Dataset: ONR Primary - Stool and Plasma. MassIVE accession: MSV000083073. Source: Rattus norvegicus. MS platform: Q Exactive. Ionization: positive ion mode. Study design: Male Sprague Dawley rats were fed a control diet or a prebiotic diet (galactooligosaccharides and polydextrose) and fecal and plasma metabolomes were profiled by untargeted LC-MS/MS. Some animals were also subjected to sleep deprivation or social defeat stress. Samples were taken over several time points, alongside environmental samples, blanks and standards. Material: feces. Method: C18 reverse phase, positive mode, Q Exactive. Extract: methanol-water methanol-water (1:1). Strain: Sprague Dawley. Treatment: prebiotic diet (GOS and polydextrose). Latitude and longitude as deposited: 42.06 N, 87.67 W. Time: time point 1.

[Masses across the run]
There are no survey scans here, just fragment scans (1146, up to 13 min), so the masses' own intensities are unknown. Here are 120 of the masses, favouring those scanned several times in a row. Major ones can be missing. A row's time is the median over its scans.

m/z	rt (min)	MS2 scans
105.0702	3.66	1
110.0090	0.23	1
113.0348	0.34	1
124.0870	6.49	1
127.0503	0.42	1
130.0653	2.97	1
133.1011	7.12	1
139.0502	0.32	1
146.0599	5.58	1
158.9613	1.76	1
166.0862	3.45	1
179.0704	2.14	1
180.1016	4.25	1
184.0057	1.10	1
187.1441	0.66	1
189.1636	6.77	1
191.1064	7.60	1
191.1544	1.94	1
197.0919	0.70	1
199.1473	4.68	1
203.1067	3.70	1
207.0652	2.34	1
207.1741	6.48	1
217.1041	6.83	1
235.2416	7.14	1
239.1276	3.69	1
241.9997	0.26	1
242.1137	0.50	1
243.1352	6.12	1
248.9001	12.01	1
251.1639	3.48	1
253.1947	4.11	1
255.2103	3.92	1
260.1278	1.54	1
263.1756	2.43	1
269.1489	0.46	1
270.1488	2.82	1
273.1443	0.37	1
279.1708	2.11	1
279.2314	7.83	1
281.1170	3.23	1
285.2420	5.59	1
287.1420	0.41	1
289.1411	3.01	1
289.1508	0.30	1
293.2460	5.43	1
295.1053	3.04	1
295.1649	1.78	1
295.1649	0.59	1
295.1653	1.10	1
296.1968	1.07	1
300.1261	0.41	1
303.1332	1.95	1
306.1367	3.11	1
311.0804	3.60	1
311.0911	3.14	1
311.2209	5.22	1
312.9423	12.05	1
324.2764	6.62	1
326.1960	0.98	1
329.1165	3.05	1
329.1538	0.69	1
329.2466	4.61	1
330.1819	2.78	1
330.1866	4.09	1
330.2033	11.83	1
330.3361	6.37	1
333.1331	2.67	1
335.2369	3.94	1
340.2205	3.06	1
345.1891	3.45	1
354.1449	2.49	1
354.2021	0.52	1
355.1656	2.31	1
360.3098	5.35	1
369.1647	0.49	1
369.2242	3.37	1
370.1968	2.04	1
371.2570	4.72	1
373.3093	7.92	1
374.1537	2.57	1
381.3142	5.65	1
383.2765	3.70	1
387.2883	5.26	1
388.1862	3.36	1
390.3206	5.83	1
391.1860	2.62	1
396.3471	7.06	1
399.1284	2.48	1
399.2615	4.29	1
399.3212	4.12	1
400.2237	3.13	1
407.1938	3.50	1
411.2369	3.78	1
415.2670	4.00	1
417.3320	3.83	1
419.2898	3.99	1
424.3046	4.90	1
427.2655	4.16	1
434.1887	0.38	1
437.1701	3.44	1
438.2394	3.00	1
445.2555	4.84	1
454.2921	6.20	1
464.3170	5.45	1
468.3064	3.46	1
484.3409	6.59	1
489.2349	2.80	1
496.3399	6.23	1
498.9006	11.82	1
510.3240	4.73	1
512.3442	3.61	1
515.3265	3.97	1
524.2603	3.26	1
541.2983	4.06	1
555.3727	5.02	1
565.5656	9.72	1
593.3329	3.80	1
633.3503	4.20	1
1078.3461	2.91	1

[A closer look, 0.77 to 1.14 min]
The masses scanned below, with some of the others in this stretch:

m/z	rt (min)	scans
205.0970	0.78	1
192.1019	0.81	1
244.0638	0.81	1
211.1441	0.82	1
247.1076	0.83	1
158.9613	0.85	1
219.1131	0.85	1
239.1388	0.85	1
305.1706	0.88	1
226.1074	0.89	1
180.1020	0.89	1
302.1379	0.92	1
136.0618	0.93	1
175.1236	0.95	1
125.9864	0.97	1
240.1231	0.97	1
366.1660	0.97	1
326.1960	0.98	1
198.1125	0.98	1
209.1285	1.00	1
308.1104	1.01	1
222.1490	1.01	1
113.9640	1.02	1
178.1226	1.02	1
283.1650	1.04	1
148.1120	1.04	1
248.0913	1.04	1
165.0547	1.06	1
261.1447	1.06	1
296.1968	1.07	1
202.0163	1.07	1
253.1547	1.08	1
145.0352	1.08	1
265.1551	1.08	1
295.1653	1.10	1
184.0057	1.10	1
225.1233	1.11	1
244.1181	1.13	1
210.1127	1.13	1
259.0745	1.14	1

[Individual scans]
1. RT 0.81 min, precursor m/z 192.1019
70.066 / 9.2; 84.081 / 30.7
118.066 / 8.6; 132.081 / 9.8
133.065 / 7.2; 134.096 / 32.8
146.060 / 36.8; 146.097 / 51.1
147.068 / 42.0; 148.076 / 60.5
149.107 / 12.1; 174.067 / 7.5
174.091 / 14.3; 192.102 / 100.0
Ion formula C11H14NO2+; adduct and structure open.
Fragment ions:
  70.066 C4H8N+
  84.081 C5H10N+
  118.066 C8H8N+ (loss of C3H6O2)
  132.081 C9H10N+ (loss of C2H4O2)
  133.065 C9H9O+ (loss of C2H5NO)
  134.096 C9H12N+ (loss of C2H2O2)
  146.060 C9H8NO+ (loss of C2H6O)
  146.097 C10H12N+ (loss of CH2O2)
  147.068 C9H9NO+•
  148.076 C9H10NO+ (loss of C2H4O)
  174.091 C11H12NO+ (loss of H2O)
  192.102 C11H14NO2+ precursor

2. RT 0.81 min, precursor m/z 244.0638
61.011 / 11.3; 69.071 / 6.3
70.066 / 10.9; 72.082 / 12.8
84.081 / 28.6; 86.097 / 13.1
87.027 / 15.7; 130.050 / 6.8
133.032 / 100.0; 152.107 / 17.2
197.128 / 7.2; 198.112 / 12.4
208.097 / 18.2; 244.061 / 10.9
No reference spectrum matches. Candidate ion formulas, none certain: C10H14NO4S+, score 0.56. The first would be C10H13NO4S as [M+H]+. Under C10H14NO4S+: peaks explained: 152.107 C9H14NO+, 133.032 C5H9O2S+, 130.050 C5H8NO3+, 87.027 C4H7S+, 84.081 C5H10N+, 72.082 C4H10N+, 70.066 C4H8N+, 69.071 C5H9+, 61.011 C2H5S+.

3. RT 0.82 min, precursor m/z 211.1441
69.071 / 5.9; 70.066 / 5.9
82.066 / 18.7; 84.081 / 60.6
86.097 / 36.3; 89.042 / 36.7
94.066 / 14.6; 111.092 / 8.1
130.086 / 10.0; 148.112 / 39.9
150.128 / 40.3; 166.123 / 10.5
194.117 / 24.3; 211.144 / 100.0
Ion formula C11H19N2O2+; adduct and structure open.
Fragment ions:
  69.071 C5H9+
  70.066 C4H8N+
  82.066 C5H8N+
  84.081 C5H10N+
  86.097 C5H12N+
  94.066 C6H8N+
  111.092 C6H11N2+
  130.086 C6H12NO2+ (loss of C5H7N)
  148.112 C10H14N+ (loss of CH5NO2)
  150.128 C10H16N+ (loss of CH3NO2)
  166.123 C10H16NO+ (loss of CH3NO)
  194.117 C11H16NO2+ (loss of NH3)
  211.144 C11H19N2O2+ precursor

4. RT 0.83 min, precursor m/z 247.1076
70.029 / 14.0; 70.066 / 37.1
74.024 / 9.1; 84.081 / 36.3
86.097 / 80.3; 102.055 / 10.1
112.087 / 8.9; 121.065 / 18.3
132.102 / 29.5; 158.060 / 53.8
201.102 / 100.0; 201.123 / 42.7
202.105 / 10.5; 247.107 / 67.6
Ion formula probably C13H15N2O3+.
Fragment ions:
  70.029 C3H4NO+
  70.066 C4H8N+
  74.024 C2H4NO2+
  84.081 C5H10N+
  102.055 C4H8NO2+
  121.065 C8H9O+
  158.060 C10H8NO+ (loss of C3H7NO2)
  201.102 C12H13N2O+ (loss of CH2O2)
  247.107 C13H15N2O3+ precursor

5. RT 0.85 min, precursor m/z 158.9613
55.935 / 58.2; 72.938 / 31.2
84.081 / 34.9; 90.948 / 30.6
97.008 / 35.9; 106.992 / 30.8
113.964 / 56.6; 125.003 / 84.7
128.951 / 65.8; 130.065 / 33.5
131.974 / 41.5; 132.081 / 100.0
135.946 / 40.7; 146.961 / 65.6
Likely salt cluster ion.

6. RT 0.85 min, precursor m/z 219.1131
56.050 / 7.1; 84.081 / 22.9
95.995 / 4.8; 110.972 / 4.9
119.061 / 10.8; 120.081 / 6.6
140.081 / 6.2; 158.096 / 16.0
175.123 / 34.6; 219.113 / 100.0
Ion formula C12H15N2O2+; adduct and structure open.
Fragment ions:
  56.050 C3H6N+
  84.081 C5H10N+
  95.995 C3N2O2+•
  119.061 C7H7N2+
  120.081 C8H10N+ (loss of C4H5NO2)
  158.096 C11H12N+ (loss of CH3NO2)
  175.123 C11H15N2+ (loss of CO2)
  219.113 C12H15N2O2+ precursor

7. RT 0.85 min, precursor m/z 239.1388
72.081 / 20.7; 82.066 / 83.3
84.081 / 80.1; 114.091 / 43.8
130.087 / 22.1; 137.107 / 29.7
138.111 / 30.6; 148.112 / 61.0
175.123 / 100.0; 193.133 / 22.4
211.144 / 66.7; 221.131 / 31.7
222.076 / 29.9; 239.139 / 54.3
Ion formula C12H19N2O3+; adduct and structure open.
Structure candidates for C12H18N2O3 [M+H]+, most likely first:
  2-amino-6-(2-formyl-5-methylpyrrol-1-yl)hexanoic acid, Cc1ccc(C=O)n1CCCCC(N)C(=O)O (in silico) 0.12
  C[N+]12CCCC1C(=O)N1C(C(=O)[O-])CCCC12 0.04
  NC1CC=CCC2CCCC(C(=O)O)N2C1=O 0.03
  not listed 0.81
Fragment ions:
  72.081 C4H10N+
  82.066 C5H8N+
  84.081 C5H10N+
  114.091 C6H12NO+
  130.087 C6H12NO2+
  137.107 C8H13N2+
  148.112 C10H14N+ (loss of C2H5NO3)
  175.123 C11H15N2+ (loss of CH2O2 + H2O)
  193.133 C11H17N2O+ (loss of CH2O2)
  211.144 C11H19N2O2+ (loss of CO)
  239.139 C12H19N2O3+ precursor

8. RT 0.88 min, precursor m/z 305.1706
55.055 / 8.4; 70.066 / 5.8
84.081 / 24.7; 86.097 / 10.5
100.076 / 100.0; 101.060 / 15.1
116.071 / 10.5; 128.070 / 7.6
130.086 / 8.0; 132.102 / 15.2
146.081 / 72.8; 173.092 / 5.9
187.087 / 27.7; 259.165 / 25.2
Ion C13H25N2O6+, likely [M+H]+ of C13H24N2O6; structure open. Likely class: Carboxylic acids and derivatives.
Structure candidates for C13H24N2O6 [M+H]+, most likely first:
  CCC(C)C(NC(=O)C(NC(C)C(=O)O)C(C)O)C(=O)O (in silico) 0.05
  CCC(C)C(NC(=O)C(C)NC(C(=O)O)C(C)O)C(=O)O (in silico) 0.05
  not listed 0.90
Fragment ions:
  55.055 C4H7+
  70.066 C4H8N+
  84.081 C5H10N+
  86.097 C5H12N+
  100.076 C5H10NO+
  101.060 C5H9O2+
  116.071 C5H10NO2+
  128.070 C6H10NO2+
  130.086 C6H12NO2+
  132.102 C6H14NO2+
  146.081 C6H12NO3+
  173.092 C7H13N2O3+
  187.087 C11H11N2O+
  259.165 C12H23N2O4+ (loss of CH2O2)

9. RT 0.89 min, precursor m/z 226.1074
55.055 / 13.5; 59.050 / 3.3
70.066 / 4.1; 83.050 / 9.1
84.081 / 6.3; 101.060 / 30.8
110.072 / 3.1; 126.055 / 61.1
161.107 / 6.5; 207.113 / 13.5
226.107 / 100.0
Ion C11H16NO4+, likely [M+H]+ of C11H15NO4; structure open.
Structure candidates for C11H15NO4 [M+H]+, most likely first:
  5-(3-hydroxy-2-methyl-4-oxo-1-pyridinyl)pentanoic acid, Cc1c(O)c(=O)ccn1CCCCC(=O)O 0.17
  Cc1cc(O)cc(=O)n1CCCCC(=O)O (in silico) 0.06
  not listed 0.77
Fragment ions:
  55.055 C4H7+
  59.050 C3H7O+
  70.066 C4H8N+
  83.050 C5H7O+
  84.081 C5H10N+
  101.060 C5H9O2+
  126.055 C6H8NO2+
  226.107 C11H16NO4+ precursor

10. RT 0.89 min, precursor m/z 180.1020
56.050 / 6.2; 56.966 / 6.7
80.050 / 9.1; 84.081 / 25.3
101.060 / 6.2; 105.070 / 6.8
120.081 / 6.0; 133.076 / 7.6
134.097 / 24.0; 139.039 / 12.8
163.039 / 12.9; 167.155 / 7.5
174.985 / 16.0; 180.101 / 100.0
Ion formula C10H14NO2+; adduct and structure open.
Structure candidates for C10H14NO2 [M]+, most likely first:
  carboxybutylpyridinium, O=C(O)CCCC[n+]1ccccc1 0.50
  not listed 0.50
Fragment ions:
  56.050 C3H6N+
  80.050 C5H6N+
  84.081 C5H10N+ (loss of C5H4O2)
  101.060 C5H9O2+ (loss of C5H5N)
  105.070 C8H9+ (loss of C2H5NO2)
  120.081 C8H10N+ (loss of C2H4O2)
  134.097 C9H12N+ (loss of CH2O2)
  180.101 C10H14NO2+ precursor

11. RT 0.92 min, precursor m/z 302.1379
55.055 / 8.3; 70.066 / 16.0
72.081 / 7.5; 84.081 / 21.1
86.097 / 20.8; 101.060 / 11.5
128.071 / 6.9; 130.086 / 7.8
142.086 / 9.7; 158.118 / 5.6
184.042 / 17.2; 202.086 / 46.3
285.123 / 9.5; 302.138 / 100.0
Ion formula probably C17H20NO4+. This spectrum alone may not be enough to confirm it.
Fragment ions:
  55.055 C4H7+
  70.066 C4H8N+
  72.081 C4H10N+
  84.081 C5H10N+
  86.097 C5H12N+
  101.060 C5H9O2+
  128.071 C6H10NO2+
  130.086 C6H12NO2+
  142.086 C7H12NO2+
  202.086 C12H12NO2+
  302.138 C17H20NO4+ precursor

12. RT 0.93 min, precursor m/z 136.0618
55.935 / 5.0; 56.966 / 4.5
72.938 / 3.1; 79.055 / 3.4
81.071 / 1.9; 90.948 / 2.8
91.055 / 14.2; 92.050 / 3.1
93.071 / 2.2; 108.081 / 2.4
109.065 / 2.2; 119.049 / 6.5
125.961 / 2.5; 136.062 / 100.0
Ion formula probably C5H6N5+. This scan alone may not settle the call.

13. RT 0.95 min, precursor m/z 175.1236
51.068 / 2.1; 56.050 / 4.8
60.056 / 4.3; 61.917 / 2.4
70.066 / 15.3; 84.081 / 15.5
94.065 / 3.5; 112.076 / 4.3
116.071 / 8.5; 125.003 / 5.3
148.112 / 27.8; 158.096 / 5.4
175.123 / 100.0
Ion formula C11H15N2+; adduct and structure open.
Fragment ions:
  56.050 C3H6N+
  70.066 C4H8N+
  84.081 C5H10N+ (loss of C6H5N)
  94.065 C6H8N+ (loss of C5H7N)
  148.112 C10H14N+ (loss of HCN)
  158.096 C11H12N+ (loss of NH3)
  175.123 C11H15N2+ precursor

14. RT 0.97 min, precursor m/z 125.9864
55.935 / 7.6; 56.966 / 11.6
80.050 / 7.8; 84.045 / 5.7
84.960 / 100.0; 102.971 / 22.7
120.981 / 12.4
Reads as calcium adduct ion (CaC3H4NO2+).

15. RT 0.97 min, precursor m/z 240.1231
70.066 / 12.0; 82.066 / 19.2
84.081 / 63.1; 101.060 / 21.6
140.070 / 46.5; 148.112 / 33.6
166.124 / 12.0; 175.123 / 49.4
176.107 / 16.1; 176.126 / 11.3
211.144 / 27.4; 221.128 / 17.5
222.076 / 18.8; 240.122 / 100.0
Ion C12H18NO4+, likely [M+H]+ of C12H17NO4; structure open.
Fragment ions:
  70.066 C4H8N+
  82.066 C5H8N+
  84.081 C5H10N+
  101.060 C5H9O2+
  140.070 C7H10NO2+
  148.112 C10H14N+ (loss of C2H4O4)
  166.124 C10H16NO+ (loss of C2H2O3)
  176.107 C11H14NO+ (loss of CH2O2 + H2O)
  240.122 C12H18NO4+ precursor

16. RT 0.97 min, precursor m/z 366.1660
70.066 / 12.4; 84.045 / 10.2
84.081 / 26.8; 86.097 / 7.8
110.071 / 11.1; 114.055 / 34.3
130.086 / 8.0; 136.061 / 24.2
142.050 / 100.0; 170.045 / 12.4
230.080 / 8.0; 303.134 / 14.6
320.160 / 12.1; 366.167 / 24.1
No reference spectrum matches. Formula: undetermined. By mass alone: 142.050 C6H8NO3+, 130.086 C6H12NO2+, 114.055 C5H8NO2+, 110.071 C5H8N3+, 86.097 C5H12N+, 84.081 C5H10N+, 84.045 C4H6NO+, 70.066 C4H8N+. Often a marker: 84.081 (lysine or pipecolate immonium); isomers are possible.

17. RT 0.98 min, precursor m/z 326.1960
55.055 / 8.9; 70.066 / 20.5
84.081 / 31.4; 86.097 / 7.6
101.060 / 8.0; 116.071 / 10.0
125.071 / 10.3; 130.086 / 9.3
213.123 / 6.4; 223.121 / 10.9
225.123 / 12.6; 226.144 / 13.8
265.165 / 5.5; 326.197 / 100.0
Ion formula probably C17H28NO5+. This spectrum alone may not be enough to confirm it.
Fragment ions:
  55.055 C4H7+
  70.066 C4H8N+
  84.081 C5H10N+
  86.097 C5H12N+
  101.060 C5H9O2+
  116.071 C5H10NO2+
  130.086 C6H12NO2+
  223.121 C12H17NO3+•
  226.144 C12H20NO3+
  326.197 C17H28NO5+ precursor

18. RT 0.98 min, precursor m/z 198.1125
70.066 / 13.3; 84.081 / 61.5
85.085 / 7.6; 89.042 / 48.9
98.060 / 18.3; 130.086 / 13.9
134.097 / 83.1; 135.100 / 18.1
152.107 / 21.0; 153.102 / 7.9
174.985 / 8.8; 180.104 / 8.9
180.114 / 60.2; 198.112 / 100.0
Ion formula probably C10H16NO3+.
Fragment ions:
  70.066 C4H8N+
  84.081 C5H10N+
  98.060 C5H8NO+
  130.086 C6H12NO2+ (loss of C4H4O)
  134.097 C9H12N+ (loss of CH2O2 + H2O)
  152.107 C9H14NO+ (loss of CH2O2)
  198.112 C10H16NO3+ precursor

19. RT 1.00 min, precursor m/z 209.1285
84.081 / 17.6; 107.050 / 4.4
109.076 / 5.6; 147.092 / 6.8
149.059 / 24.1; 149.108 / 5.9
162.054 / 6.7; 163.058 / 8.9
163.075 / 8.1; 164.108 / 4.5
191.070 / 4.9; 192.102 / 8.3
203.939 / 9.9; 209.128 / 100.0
Ion formula C11H17N2O2+; adduct and structure open.
Fragment ions:
  84.081 C5H10N+
  107.050 C7H7O+
  109.076 C6H9N2+
  147.092 C9H11N2+ (loss of C2H6O2)
  149.059 C9H9O2+ (loss of C2H8N2)
  149.108 C9H13N2+ (loss of C2H4O2)
  163.075 C10H11O2+ (loss of CH6N2)
  164.108 C10H14NO+ (loss of CH3NO)
  192.102 C11H14NO2+ (loss of NH3)
  209.128 C11H17N2O2+ precursor

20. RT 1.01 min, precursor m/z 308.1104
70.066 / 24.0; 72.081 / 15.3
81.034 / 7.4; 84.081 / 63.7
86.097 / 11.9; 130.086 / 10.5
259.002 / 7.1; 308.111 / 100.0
Ion formula probably C13H19NNaO6+. Another ion of the same compound would help confirm this.
Fragment ions:
  70.066 C4H8N+
  72.081 C4H10N+
  81.034 C5H5O+
  84.081 C5H10N+
  86.097 C5H12N+
  130.086 C6H12NO2+
  308.111 C13H19NNaO6+ precursor

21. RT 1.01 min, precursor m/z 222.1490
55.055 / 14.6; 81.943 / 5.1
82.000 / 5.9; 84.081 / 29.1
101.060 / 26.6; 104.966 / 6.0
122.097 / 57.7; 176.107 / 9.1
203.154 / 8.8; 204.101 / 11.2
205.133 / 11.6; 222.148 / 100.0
Ion formula probably C13H20NO2+.
Fragment ions:
  55.055 C4H7+
  84.081 C5H10N+
  101.060 C5H9O2+
  122.097 C8H12N+
  176.107 C11H14NO+ (loss of C2H6O)
  222.148 C13H20NO2+ precursor

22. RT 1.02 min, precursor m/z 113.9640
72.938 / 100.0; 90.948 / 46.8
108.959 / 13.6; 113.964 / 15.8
Reads as iron adduct ion (FeC2H4NO+).

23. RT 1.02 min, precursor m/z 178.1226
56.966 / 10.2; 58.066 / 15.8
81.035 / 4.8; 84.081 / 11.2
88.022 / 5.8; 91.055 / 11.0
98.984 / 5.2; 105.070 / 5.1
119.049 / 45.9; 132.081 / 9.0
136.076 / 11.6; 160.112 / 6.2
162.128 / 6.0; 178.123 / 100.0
Ion C11H16NO+, likely [M+H]+ of C11H15NO; structure open.
Fragment ions:
  58.066 C3H8N+
  81.035 C5H5O+ (loss of C6H11N)
  84.081 C5H10N+ (loss of C6H6O)
  91.055 C7H7+ (loss of C4H9NO)
  105.070 C8H9+ (loss of C3H7NO)
  119.049 C8H7O+ (loss of C3H9N)
  132.081 C9H10N+ (loss of C2H6O)
  136.076 C8H10NO+ (loss of C3H6)
  160.112 C11H14N+ (loss of H2O)
  178.123 C11H16NO+ precursor

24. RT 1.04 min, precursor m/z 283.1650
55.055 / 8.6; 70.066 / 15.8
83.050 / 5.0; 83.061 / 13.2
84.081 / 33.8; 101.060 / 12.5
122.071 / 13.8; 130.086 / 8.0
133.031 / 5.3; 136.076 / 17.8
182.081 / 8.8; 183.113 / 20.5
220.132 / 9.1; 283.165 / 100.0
Ion formula C14H23N2O4+; adduct and structure open. Another ion of the same compound would help confirm this.
Fragment ions:
  55.055 C4H7+
  70.066 C4H8N+
  83.050 C5H7O+
  83.061 C4H7N2+
  84.081 C5H10N+
  101.060 C5H9O2+
  130.086 C6H12NO2+
  136.076 C8H10NO+
  182.081 C9H12NO3+
  183.113 C9H15N2O2+
  283.165 C14H23N2O4+ precursor

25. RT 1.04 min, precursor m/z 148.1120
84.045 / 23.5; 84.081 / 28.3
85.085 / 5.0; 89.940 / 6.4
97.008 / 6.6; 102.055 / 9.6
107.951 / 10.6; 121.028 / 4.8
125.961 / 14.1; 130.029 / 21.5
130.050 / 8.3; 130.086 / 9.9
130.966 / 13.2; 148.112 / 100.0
Ion formula probably C10H14N+. Possibly formed in the source.

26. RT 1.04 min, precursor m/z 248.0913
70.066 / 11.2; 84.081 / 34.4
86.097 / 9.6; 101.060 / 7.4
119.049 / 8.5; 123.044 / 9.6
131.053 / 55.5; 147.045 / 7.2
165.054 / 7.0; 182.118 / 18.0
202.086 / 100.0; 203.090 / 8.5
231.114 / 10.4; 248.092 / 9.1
Ion C13H14NO4+, likely [M+H]+ of C13H13NO4; structure open. Likely class: Carboxylic acids and derivatives.
Structure candidates for C13H13NO4 [M+H]+, most likely first:
  2-(but-2-ynoylamino)-3-(4-hydroxyphenyl)propanoic acid, CC#CC(=O)NC(Cc1ccc(O)cc1)C(=O)O 0.45
  not listed 0.55
Fragment ions:
  70.066 C4H8N+
  84.081 C5H10N+
  101.060 C5H9O2+
  119.049 C8H7O+
  123.044 C7H7O2+
  147.045 C9H7O2+
  165.054 C9H9O3+ (loss of C4H5NO)
  202.086 C12H12NO2+ (loss of CH2O2)
  248.092 C13H14NO4+ precursor

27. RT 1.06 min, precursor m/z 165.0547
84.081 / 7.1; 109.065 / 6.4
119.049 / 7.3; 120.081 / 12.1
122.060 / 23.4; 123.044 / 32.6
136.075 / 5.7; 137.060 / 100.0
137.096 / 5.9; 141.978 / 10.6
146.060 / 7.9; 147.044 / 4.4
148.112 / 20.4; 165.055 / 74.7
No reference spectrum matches. Candidate ion formulas, none certain: C9H9O3+, score 0.92. Under C9H9O3+: assigned product ions: 147.044 C9H7O2+, 137.060 C8H9O2+, 123.044 C7H7O2+, 119.049 C8H7O+, 109.065 C7H9O+. Losses from the precursor: CO to 137.060, C2H2O to 123.044.

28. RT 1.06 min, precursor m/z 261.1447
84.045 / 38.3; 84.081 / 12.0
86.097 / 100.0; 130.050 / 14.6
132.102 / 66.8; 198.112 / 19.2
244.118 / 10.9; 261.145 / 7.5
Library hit: gamma-Glutamylleucine; C11H20N2O5; [M+H]+; CC(C)CC(NC(=O)CCC(N)C(=O)O)C(=O)O. Isomers are not excluded. (Organic acids and derivatives > Carboxylic acids and derivatives).
Fragment ions:
  84.045 C4H6NO+
  86.097 C5H12N+
  130.050 C5H8NO3+
  132.102 C6H14NO2+
  198.112 C10H16NO3+ (loss of CH5NO2)
  244.118 C11H18NO5+ (loss of NH3)
  261.145 C11H21N2O5+ precursor

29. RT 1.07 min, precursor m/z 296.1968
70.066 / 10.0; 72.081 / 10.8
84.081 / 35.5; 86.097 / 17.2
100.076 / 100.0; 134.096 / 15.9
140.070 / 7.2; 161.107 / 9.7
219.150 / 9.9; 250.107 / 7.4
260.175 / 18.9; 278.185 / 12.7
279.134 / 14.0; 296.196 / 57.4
Ion formula probably C15H26N3O3+.
Fragment ions:
  70.066 C4H8N+
  72.081 C4H10N+
  84.081 C5H10N+
  86.097 C5H12N+
  100.076 C5H10NO+
  134.096 C9H12N+
  140.070 C7H10NO2+
  161.107 C10H13N2+
  219.150 C13H19N2O+ (loss of C2H7NO2)
  260.175 C15H22N3O+ (loss of 2 H2O)
  296.196 C15H26N3O3+ precursor

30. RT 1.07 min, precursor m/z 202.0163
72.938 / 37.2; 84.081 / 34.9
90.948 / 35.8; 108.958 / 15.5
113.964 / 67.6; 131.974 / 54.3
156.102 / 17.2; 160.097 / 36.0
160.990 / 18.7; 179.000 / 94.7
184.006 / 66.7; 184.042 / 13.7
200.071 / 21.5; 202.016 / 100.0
Reads as iron adduct ion (FeC6H12NO3+).

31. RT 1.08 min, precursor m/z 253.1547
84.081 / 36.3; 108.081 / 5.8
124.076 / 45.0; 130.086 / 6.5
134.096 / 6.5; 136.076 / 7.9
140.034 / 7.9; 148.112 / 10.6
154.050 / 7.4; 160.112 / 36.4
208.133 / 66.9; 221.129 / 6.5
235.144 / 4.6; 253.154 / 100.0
Ion formula probably C13H21N2O3+.
Fragment ions:
  84.081 C5H10N+
  108.081 C7H10N+
  124.076 C7H10NO+
  130.086 C6H12NO2+
  134.096 C9H12N+
  136.076 C8H10NO+
  140.034 C6H6NO3+
  148.112 C10H14N+
  154.050 C7H8NO3+ (loss of C6H13N)
  160.112 C11H14N+ (loss of C2H7NO3)
  208.133 C12H18NO2+ (loss of CH3NO)
  221.129 C12H17N2O2+ (loss of CH4O)
  235.144 C13H19N2O2+ (loss of H2O)
  253.154 C13H21N2O3+ precursor

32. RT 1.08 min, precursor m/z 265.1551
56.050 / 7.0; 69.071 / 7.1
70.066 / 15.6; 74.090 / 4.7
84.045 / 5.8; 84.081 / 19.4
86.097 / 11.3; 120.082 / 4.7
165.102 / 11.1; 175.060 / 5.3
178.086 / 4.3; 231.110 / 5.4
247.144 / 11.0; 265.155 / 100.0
Ion formula probably C14H21N2O3+. This scan alone may not settle the call.
Fragment ions:
  56.050 C3H6N+
  69.071 C5H9+
  70.066 C4H8N+
  84.045 C4H6NO+
  84.081 C5H10N+
  86.097 C5H12N+
  120.082 C8H10N+
  165.102 C9H13N2O+
  178.086 C10H12NO2+ (loss of C4H9NO)
  247.144 C14H19N2O2+ (loss of H2O)
  265.155 C14H21N2O3+ precursor

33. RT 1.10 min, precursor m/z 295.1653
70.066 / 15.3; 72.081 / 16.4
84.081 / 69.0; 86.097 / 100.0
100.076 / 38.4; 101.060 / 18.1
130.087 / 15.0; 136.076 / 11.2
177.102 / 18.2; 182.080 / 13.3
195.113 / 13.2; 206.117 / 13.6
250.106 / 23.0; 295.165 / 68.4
Ion C15H23N2O4+, likely [M+H]+ of C15H22N2O4; structure open. Likely class: Carboxylic acids and derivatives.
Structure candidates for C15H22N2O4 [M+H]+, most likely first:
  2-(6-aminohexanoylamino)-3-(4-hydroxyphenyl)propanoic acid, NCCCCCC(=O)NC(Cc1ccc(O)cc1)C(=O)O 0.06
  H-Leu-Tyr-OH, CC(C)CC(N)C(=O)NC(Cc1ccc(O)cc1)C(=O)O 0.04
  not listed 0.90
Fragment ions:
  70.066 C4H8N+
  72.081 C4H10N+
  84.081 C5H10N+
  86.097 C5H12N+
  100.076 C5H10NO+
  101.060 C5H9O2+
  130.087 C6H12NO2+
  136.076 C8H10NO+
  177.102 C10H13N2O+
  195.113 C10H15N2O2+
  295.165 C15H23N2O4+ precursor

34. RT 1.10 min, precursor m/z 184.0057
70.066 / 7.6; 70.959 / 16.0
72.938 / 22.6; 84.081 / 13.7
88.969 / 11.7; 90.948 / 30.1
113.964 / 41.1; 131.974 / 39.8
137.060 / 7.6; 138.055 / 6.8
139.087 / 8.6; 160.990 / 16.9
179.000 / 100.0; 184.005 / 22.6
Likely inorganic or metal-containing ion.

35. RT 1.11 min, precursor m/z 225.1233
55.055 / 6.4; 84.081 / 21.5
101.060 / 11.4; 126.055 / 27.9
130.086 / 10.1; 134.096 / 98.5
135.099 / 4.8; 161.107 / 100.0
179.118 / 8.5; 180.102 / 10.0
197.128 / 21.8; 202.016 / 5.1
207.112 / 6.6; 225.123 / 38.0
Ion formula C11H17N2O3+; adduct and structure open.
Fragment ions:
  55.055 C4H7+
  84.081 C5H10N+
  101.060 C5H9O2+
  126.055 C6H8NO2+ (loss of C5H9NO)
  130.086 C6H12NO2+ (loss of C5H5NO)
  134.096 C9H12N+ (loss of C2H5NO3)
  161.107 C10H13N2+ (loss of CH2O2 + H2O)
  179.118 C10H15N2O+ (loss of CH2O2)
  180.102 C10H14NO2+ (loss of CH3NO)
  197.128 C10H17N2O2+ (loss of CO)
  225.123 C11H17N2O3+ precursor

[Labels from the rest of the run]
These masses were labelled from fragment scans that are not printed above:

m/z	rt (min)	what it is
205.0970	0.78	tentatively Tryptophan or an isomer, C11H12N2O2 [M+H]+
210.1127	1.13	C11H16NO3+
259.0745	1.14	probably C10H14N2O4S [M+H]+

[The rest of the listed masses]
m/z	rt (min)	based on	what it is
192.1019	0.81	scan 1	C11H14NO2+
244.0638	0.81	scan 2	unlabelled
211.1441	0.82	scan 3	C11H19N2O2+
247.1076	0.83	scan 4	tentatively C13H15N2O3+
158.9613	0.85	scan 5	probably a salt cluster ion
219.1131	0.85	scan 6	C12H15N2O2+
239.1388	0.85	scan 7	C12H19N2O3+
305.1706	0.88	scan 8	probably C13H24N2O6 [M+H]+
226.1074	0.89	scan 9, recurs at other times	probably C11H15NO4 [M+H]+ (perhaps background, or a peak's tail)
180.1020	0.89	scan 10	C10H14NO2+
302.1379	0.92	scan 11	tentatively C17H20NO4+
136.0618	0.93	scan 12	tentatively C5H6N5+
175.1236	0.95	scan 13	C11H15N2+
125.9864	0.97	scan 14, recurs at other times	probably a calcium adduct ion (perhaps background, or a peak's tail)
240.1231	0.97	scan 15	probably C12H17NO4 [M+H]+
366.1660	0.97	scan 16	unlabelled
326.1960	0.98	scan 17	tentatively C17H28NO5+
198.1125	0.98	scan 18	tentatively C10H16NO3+
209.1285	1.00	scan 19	C11H17N2O2+
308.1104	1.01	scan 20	tentatively C13H19NNaO6+
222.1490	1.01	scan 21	tentatively C13H20NO2+
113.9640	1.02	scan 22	probably an iron adduct ion
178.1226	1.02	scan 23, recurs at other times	probably C11H15NO [M+H]+ (perhaps background, or a peak's tail)
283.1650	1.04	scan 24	probably C14H23N2O4+
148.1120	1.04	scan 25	tentatively C10H14N+
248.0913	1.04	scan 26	probably C13H13NO4 [M+H]+
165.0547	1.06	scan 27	unlabelled
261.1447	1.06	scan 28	putatively gamma-Glutamylleucine or an isomer, C11H20N2O5 [M+H]+
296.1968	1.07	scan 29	tentatively C15H26N3O3+
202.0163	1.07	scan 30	probably an iron adduct ion
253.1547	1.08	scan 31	tentatively C13H21N2O3+
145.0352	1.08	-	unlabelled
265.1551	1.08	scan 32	tentatively C14H21N2O3+
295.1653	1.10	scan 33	probably C15H22N2O4 [M+H]+
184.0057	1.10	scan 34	probably an inorganic or metal-containing ion
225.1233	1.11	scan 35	C11H17N2O3+
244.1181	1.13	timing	probably [M+H-NH3]+ of the molecule that gives 261.1447 (putatively gamma-Glutamylleucine or an isomer)

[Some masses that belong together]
- At 1.06 min, 2 masses probably come from one molecule, putatively gamma-Glutamylleucine or an isomer (C11H20N2O5): 261.1447 [M+H]+ and 244.1181 [M+H-NH3]+.